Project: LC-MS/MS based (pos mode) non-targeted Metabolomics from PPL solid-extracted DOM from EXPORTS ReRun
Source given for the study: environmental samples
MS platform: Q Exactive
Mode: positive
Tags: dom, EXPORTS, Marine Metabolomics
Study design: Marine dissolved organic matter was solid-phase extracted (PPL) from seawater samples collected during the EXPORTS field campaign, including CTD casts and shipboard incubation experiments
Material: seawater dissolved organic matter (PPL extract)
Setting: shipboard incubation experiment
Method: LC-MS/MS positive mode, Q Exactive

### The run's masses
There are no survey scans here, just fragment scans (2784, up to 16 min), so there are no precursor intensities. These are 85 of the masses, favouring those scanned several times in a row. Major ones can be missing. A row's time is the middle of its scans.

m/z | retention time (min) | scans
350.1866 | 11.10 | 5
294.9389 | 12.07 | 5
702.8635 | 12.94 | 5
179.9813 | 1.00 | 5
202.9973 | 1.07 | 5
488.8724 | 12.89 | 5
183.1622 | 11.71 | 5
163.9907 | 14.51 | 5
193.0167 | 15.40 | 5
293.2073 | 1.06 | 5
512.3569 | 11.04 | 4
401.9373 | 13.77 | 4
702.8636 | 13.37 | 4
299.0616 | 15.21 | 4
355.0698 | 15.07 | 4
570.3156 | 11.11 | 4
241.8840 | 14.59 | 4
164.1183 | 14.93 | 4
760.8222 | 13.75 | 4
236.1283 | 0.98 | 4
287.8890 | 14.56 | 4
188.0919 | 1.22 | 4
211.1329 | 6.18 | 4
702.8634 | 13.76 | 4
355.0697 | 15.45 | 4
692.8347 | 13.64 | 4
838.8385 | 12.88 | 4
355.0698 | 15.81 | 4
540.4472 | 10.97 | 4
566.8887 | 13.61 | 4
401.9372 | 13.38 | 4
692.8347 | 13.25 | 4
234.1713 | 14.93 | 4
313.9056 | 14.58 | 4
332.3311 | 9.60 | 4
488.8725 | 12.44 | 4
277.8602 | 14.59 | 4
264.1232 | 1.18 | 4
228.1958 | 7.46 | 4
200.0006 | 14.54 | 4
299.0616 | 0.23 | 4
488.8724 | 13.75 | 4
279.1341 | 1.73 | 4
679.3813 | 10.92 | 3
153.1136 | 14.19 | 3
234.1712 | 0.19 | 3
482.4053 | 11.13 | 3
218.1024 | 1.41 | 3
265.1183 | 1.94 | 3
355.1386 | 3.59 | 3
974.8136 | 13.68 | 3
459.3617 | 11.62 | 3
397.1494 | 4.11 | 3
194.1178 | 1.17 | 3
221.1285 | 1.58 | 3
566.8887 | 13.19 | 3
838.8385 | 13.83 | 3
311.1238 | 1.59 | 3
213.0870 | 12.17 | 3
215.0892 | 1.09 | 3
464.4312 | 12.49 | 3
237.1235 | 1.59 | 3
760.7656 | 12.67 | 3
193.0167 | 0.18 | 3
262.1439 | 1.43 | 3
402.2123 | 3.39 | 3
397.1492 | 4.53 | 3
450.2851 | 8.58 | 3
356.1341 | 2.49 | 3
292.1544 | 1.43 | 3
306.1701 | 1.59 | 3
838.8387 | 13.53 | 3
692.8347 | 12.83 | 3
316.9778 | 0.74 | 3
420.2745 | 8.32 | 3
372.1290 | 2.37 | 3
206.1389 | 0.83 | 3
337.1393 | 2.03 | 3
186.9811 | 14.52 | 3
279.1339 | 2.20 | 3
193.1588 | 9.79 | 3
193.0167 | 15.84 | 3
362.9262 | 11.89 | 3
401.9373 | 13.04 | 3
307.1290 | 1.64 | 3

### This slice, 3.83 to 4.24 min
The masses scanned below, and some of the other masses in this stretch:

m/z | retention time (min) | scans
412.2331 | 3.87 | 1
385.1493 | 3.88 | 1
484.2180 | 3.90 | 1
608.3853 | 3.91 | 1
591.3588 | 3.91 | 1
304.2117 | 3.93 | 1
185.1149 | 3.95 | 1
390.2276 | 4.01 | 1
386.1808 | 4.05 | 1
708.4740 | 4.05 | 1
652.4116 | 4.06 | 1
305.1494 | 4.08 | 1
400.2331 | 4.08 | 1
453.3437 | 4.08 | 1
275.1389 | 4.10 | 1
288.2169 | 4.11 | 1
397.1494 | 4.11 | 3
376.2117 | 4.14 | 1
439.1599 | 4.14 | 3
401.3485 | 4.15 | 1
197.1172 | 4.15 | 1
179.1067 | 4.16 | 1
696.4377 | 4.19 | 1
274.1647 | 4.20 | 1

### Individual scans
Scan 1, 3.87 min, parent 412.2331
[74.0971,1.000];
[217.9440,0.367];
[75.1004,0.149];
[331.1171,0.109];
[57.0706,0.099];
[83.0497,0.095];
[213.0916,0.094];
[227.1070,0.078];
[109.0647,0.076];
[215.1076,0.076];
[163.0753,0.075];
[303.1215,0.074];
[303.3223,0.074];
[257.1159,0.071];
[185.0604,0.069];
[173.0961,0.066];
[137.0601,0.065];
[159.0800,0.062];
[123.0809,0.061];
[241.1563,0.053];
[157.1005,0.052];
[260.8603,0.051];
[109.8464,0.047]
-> By mass alone: 173.0961 C12H13O+, 137.0601 C8H9O2+, 123.0809 C8H11O+, 109.0647 C7H9O+, 83.0497 C5H7O+. No confident formula. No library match.

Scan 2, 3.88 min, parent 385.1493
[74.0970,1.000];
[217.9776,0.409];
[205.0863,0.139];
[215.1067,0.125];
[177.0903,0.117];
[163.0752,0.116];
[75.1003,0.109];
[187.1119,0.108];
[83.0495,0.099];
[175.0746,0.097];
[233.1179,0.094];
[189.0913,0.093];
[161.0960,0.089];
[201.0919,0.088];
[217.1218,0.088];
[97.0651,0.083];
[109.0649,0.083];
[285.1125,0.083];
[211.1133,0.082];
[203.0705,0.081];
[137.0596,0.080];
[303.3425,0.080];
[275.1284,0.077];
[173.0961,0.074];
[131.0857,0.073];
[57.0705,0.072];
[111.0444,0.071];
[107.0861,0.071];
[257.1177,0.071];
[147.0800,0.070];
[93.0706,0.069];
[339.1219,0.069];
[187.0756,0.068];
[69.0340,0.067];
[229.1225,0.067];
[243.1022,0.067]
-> The ion is C18H25O9+. This scan alone may not settle the call. Much of the strong signal is not assigned to this ion.

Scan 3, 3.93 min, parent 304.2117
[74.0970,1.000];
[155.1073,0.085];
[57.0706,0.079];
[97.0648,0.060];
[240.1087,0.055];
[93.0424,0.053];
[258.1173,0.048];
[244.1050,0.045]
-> Candidate ion formulas, none certain: C15H30NO5+ 0.69. If right, neutral C15H29NO5, [M+H]+. If C15H30NO5+: fragment formulas: 155.1073 C9H15O2+, 97.0648 C6H9O+, 74.0970 C4H12N+, 57.0706 C4H9+. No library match.

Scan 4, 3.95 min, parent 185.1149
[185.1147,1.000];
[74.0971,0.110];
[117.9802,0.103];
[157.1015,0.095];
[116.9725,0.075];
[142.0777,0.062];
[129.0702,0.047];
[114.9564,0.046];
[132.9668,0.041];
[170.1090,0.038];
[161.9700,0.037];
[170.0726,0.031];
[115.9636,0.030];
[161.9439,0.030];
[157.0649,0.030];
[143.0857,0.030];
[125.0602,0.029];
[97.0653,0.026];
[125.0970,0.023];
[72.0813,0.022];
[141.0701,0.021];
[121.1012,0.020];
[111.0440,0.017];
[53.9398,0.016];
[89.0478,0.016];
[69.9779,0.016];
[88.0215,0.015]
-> Reads as inorganic or metal-containing ion. This scan alone may not settle the call. Confidence 0.78.

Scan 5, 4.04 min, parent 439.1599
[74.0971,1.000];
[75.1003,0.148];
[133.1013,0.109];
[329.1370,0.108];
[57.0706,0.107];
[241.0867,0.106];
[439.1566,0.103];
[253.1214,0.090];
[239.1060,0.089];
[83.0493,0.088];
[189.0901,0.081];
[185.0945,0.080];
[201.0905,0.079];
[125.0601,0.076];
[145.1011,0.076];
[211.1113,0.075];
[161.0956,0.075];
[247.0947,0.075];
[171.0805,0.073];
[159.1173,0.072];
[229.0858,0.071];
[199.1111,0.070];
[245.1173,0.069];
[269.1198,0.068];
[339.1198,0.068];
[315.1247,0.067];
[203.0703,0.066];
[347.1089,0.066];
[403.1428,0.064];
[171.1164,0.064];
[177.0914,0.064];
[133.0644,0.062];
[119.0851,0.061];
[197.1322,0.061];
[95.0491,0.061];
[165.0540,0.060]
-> Best ion formula, uncertain: C21H27O10+. This scan alone may not settle the call. Much of the strong signal is not assigned to this ion.

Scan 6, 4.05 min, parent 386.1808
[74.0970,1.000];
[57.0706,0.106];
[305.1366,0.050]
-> Best ion formula, uncertain: C18H28NO8+. Confidence 0.90.
Peak formulas, by exact mass:
  m/z 57.0706 C4H9+
  m/z 74.0970 C4H12N+

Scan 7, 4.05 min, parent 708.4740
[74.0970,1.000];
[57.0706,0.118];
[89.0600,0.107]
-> By mass alone: 89.0600 C4H9O2+, 74.0970 C4H12N+. No confident formula. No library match.

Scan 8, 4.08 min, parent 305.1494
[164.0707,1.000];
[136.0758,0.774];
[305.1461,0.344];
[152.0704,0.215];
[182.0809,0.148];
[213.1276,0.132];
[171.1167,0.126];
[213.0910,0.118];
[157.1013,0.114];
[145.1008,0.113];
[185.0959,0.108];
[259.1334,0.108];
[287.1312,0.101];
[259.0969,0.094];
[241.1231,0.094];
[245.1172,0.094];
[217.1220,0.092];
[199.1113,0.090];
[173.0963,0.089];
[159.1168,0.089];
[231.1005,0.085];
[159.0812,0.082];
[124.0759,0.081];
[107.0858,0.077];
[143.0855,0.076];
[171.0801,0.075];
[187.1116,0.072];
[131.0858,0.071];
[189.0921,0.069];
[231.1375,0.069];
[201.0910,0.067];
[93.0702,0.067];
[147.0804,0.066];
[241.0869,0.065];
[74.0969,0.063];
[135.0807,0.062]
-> Best ion formula, uncertain: C16H21N2O4+. This spectrum alone may not be enough to confirm it. Confidence 0.54.
Peak formulas, by exact mass:
  m/z 74.0969 C4H12N+
  m/z 93.0702 C7H9+
  m/z 107.0858 C8H11+
  m/z 124.0759 C7H10NO+
  m/z 131.0858 C10H11+
  m/z 135.0807 C9H11O+
  m/z 136.0758 C8H10NO+
  m/z 143.0855 C11H11+
  m/z 145.1008 C11H13+
  m/z 147.0804 C10H11O+
  m/z 152.0704 C8H10NO2+
  m/z 157.1013 C12H13+
  m/z 159.0812 C11H11O+
  m/z 159.1168 C12H15+
  m/z 164.0707 C9H10NO2+
  m/z 171.0801 C12H11O+
  m/z 171.1167 C13H15+
  m/z 173.0963 C12H13O+
  m/z 182.0809 C9H12NO3+
  m/z 185.0959 C13H13O+
  m/z 187.1116 C13H15O+
  m/z 189.0921 C12H13O2+
  m/z 199.1113 C14H15O+
  m/z 201.0910 C13H13O2+
  m/z 213.0910 C14H13O2+ loss of C2H8N2O2
  m/z 213.1276 C15H17O+ loss of CH4N2O3
  m/z 217.1220 C14H17O2+ loss of C2H4N2O2
  m/z 241.0869 C15H13O3+
  m/z 245.1172 C15H17O3+ loss of CH4N2O
  m/z 259.0969 C15H15O4+ loss of CH6N2

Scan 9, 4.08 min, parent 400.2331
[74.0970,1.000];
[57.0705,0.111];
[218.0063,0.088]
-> By mass alone: 74.0970 C4H12N+. Candidate ion formulas, none certain: C20H34NO7+ 0.24. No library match.

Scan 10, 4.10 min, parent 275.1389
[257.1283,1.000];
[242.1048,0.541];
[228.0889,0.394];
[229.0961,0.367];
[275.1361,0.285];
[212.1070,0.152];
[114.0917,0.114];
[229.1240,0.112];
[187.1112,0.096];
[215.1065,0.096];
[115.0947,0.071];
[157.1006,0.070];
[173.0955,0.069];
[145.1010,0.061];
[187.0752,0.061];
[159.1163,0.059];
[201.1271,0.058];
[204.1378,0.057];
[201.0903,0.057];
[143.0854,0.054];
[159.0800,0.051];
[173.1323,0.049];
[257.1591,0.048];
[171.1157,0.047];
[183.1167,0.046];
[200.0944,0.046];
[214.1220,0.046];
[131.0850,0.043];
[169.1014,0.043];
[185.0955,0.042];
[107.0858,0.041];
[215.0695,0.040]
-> C15H19N2O3+; most likely C15H18N2O3 as [M+H]+. No structure assigned. Confidence 0.86.
Peak formulas, by exact mass:
  m/z 107.0858 C8H11+
  m/z 114.0917 C6H12NO+
  m/z 131.0850 C10H11+
  m/z 143.0854 C11H11+
  m/z 145.1010 C11H13+
  m/z 157.1006 C12H13+
  m/z 159.0800 C11H11O+
  m/z 159.1163 C12H15+
  m/z 169.1014 C13H13+
  m/z 173.0955 C12H13O+
  m/z 173.1323 C13H17+
  m/z 183.1167 C14H15+ loss of CH4N2O3
  m/z 187.0752 C12H11O2+ loss of C3H8N2O
  m/z 201.1271 C14H17O+ loss of CH2N2O2
  m/z 204.1378 C13H18NO+ loss of C2HNO2
  m/z 212.1070 C14H14NO+ loss of CH5NO2
  m/z 215.1065 C14H15O2+ loss of CH4N2O
  m/z 228.0889 C13H12N2O2+•
  m/z 242.1048 C14H14N2O2+•
  m/z 257.1283 C15H17N2O2+ loss of H2O

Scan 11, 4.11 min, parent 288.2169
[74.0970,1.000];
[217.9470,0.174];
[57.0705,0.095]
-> Best ion formula, uncertain: C15H30NO4+. Confidence 0.68.
Peak formulas, by exact mass:
  m/z 57.0705 C4H9+
  m/z 74.0970 C4H12N+

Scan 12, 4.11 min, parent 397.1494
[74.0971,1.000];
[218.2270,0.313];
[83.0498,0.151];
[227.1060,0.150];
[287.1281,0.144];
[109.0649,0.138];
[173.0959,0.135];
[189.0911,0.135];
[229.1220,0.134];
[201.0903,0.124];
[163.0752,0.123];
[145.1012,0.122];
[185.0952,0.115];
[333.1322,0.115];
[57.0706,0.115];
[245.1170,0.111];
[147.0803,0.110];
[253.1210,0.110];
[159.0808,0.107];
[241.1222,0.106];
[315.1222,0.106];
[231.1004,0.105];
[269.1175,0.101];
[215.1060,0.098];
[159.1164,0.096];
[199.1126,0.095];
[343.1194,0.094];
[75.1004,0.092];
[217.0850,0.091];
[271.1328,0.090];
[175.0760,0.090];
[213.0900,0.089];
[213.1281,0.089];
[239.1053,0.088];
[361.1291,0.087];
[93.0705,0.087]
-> C19H25O9+; most likely C19H24O9 as [M+H]+. No structure assigned.

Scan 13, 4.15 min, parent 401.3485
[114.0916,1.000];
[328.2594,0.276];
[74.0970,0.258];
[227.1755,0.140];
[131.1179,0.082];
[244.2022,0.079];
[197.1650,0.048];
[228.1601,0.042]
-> By mass alone: 131.1179 C6H15N2O+, 114.0916 C6H12NO+, 74.0970 C4H12N+. Candidate ion formulas, none certain: C21H45N4O3+ 0.24. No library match.

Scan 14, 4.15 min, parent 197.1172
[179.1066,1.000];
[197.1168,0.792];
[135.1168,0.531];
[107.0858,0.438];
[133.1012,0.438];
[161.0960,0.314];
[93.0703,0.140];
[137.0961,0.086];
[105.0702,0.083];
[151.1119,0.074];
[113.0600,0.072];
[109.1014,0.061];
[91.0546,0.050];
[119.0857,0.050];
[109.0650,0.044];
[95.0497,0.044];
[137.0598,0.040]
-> Neutral formula C11H16O3 ([M+H]+); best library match Loliolide, SMILES CC1(C)CC(O)CC2(C)OC(=O)C=C12.
Peak formulas, by exact mass:
  m/z 91.0546 C7H7+
  m/z 93.0703 C7H9+
  m/z 95.0497 C6H7O+
  m/z 105.0702 C8H9+ loss of C3H8O3
  m/z 107.0858 C8H11+ loss of C3H6O3
  m/z 109.0650 C7H9O+ loss of C4H8O2
  m/z 109.1014 C8H13+ loss of C3H4O3
  m/z 113.0600 C6H9O2+ loss of C5H8O
  m/z 119.0857 C9H11+ loss of C2H6O3
  m/z 133.1012 C10H13+ loss of CH2O2 + H2O
  m/z 135.1168 C10H15+ loss of CH2O3
  m/z 137.0598 C8H9O2+ loss of C3H8O
  m/z 137.0961 C9H13O+ loss of C2H4O2
  m/z 151.1119 C10H15O+ loss of CH2O2
  m/z 161.0960 C11H13O+ loss of 2 H2O
  m/z 179.1066 C11H15O2+ loss of H2O
  m/z 197.1168 C11H17O3+ (precursor)

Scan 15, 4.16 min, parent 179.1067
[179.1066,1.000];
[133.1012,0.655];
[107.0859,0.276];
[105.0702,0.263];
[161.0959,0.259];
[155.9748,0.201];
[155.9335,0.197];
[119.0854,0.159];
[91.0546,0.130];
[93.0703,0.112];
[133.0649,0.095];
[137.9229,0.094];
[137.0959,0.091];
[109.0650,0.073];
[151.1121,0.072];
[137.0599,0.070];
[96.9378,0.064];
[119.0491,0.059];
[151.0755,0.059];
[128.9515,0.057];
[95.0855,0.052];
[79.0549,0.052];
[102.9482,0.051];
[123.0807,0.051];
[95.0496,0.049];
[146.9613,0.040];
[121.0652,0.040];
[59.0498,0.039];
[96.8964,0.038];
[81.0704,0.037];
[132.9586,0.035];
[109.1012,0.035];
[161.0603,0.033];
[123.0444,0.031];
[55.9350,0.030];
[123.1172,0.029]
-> Appears at about the same time as scan 14, and the two masses fit one molecule, C11H16O3, as [M+H]+ there and [M+H-H2O]+ here. So this ion is probably C11H15O2+.
Candidates, with the chance of each:
  Loliolide, CC1(C)CC(O)CC2(C)OC(=O)C=C12 as [M+H-H2O]+: 0.19
  4a,7-dimethyl-6,8a-dihydro-5H-chromen-2-one, CC1=CC2OC(=O)C=CC2(C)CC1 as [M+H]+: 0.04
  other: 0.77
Peak formulas, by exact mass:
  m/z 59.0498 C3H7O+
  m/z 79.0549 C6H7+
  m/z 81.0704 C6H9+ loss of C5H6O2
  m/z 91.0546 C7H7+ loss of C4H8O2
  m/z 93.0703 C7H9+ loss of C4H6O2
  m/z 95.0496 C6H7O+ loss of C5H8O
  m/z 95.0855 C7H11+ loss of C4H4O2
  m/z 105.0702 C8H9+ loss of C3H6O2
  m/z 107.0859 C8H11+ loss of C3H4O2
  m/z 109.0650 C7H9O+ loss of C4H6O
  m/z 109.1012 C8H13+ loss of C3H2O2
  m/z 119.0491 C8H7O+ loss of C3H8O
  m/z 119.0854 C9H11+ loss of C2H4O2
  m/z 121.0652 C8H9O+ loss of C3H6O
  m/z 123.0444 C7H7O2+ loss of C4H8
  m/z 123.0807 C8H11O+ loss of C3H4O
  m/z 123.1172 C9H15+ loss of C2O2
  m/z 133.0649 C9H9O+ loss of C2H6O
  m/z 133.1012 C10H13+ loss of CH2O2
  m/z 137.0599 C8H9O2+ loss of C3H6
  m/z 137.0959 C9H13O+ loss of C2H2O
  m/z 151.0755 C9H11O2+ loss of C2H4
  m/z 151.1121 C10H15O+ loss of CO
  m/z 161.0959 C11H13O+ loss of H2O
  m/z 179.1066 C11H15O2+ (precursor)

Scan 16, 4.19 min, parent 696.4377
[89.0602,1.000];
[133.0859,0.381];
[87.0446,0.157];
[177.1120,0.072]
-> [M+NH4]+ of C30H62O16, probably HO-PEG15-OH, OCCOCCOCCOCCOCCOCCOCCOCCOCCOCCOCCOCCOCCOCCOCCO. Confidence 0.89.
Candidates for C30H62O16 [M+NH4]+, with the chance of each:
  HO-PEG15-OH, OCCOCCOCCOCCOCCOCCOCCOCCOCCOCCOCCOCCOCCOCCOCCO: 0.89
  other: 0.11
Peak formulas, by exact mass:
  m/z 87.0446 C4H7O2+
  m/z 89.0602 C4H9O2+ (*CCOCCO)
  m/z 133.0859 C6H13O3+ (*CCOCCOCCO)
  m/z 177.1120 C8H17O4+ (*CCOCCOCCOCCO)

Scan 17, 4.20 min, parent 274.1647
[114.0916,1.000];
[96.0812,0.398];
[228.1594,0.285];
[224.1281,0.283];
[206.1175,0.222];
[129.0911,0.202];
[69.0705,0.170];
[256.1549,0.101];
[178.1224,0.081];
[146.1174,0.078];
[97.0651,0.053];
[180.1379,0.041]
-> Tentatively 6-[(6-methoxy-6-oxohexyl)amino]-6-oxohexanoic acid, COC(=O)CCCCCNC(=O)CCCCC(=O)O (C13H23NO5, [M+H]+). Confidence 0.67.
Candidates for C13H23NO5 [M+H]+, with the chance of each:
  6-[(6-methoxy-6-oxohexyl)amino]-6-oxohexanoic acid, COC(=O)CCCCCNC(=O)CCCCC(=O)O: 0.67
  other: 0.33
Peak formulas, by exact mass:
  m/z 69.0705 C5H9+
  m/z 96.0812 C6H10N+
  m/z 97.0651 C6H9O+
  m/z 114.0916 C6H12NO+
  m/z 129.0911 C7H13O2+
  m/z 146.1174 C7H16NO2+
  m/z 178.1224 C11H16NO+
  m/z 180.1379 C11H18NO+ loss of C2H6O4
  m/z 206.1175 C12H16NO2+
  m/z 224.1281 C12H18NO3+
  m/z 228.1594 C12H22NO3+ loss of CH2O2
  m/z 256.1549 C13H22NO4+ loss of H2O

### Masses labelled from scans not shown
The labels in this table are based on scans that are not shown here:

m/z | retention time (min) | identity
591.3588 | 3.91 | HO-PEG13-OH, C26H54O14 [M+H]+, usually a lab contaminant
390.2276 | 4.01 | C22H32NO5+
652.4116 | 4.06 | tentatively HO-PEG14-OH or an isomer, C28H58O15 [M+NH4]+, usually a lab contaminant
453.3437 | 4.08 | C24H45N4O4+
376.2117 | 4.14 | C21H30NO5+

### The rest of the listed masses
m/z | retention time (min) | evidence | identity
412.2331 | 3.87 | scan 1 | unlabelled
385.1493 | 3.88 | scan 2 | probably C18H25O9+ (the spectrum may be mixed)
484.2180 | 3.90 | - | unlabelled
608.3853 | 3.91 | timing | probably [M+NH4]+ of the molecule that gives 591.3588 (HO-PEG13-OH), usually a lab contaminant
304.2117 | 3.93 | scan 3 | unlabelled
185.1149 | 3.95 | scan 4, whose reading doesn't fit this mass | unlabelled
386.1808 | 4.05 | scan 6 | tentatively C18H28NO8+
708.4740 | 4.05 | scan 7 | unlabelled
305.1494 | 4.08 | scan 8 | tentatively C16H21N2O4+
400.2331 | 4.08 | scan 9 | unlabelled
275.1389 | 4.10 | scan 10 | probably C15H18N2O3 [M+H]+
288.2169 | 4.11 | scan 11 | tentatively C15H30NO4+
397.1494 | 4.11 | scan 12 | probably C19H24O9 [M+H]+
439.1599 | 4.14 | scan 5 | tentatively C21H27O10+ (the spectrum may be mixed)
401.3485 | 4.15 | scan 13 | unlabelled
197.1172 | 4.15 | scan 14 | putatively Loliolide, C11H16O3 [M+H]+
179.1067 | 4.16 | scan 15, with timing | probably [M+H-H2O]+ of the molecule that gives 197.1172 (putatively Loliolide)
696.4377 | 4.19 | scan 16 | likely HO-PEG15-OH, C30H62O16 [M+NH4]+, usually a lab contaminant
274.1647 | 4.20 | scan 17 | tentatively 6-[(6-methoxy-6-oxohexyl)amino]-6-oxohexanoic acid, C13H23NO5 [M+H]+, usually a lab contaminant

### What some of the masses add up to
- At 3.91 min, 2 masses probably come from one molecule, HO-PEG13-OH (C26H54O14), usually a lab contaminant: 591.3588 [M+H]+ and 608.3853 [M+NH4]+.
- At 4.15 min, 2 masses probably come from one molecule, putatively Loliolide (C11H16O3): 197.1172 [M+H]+ and 179.1067 [M+H-H2O]+.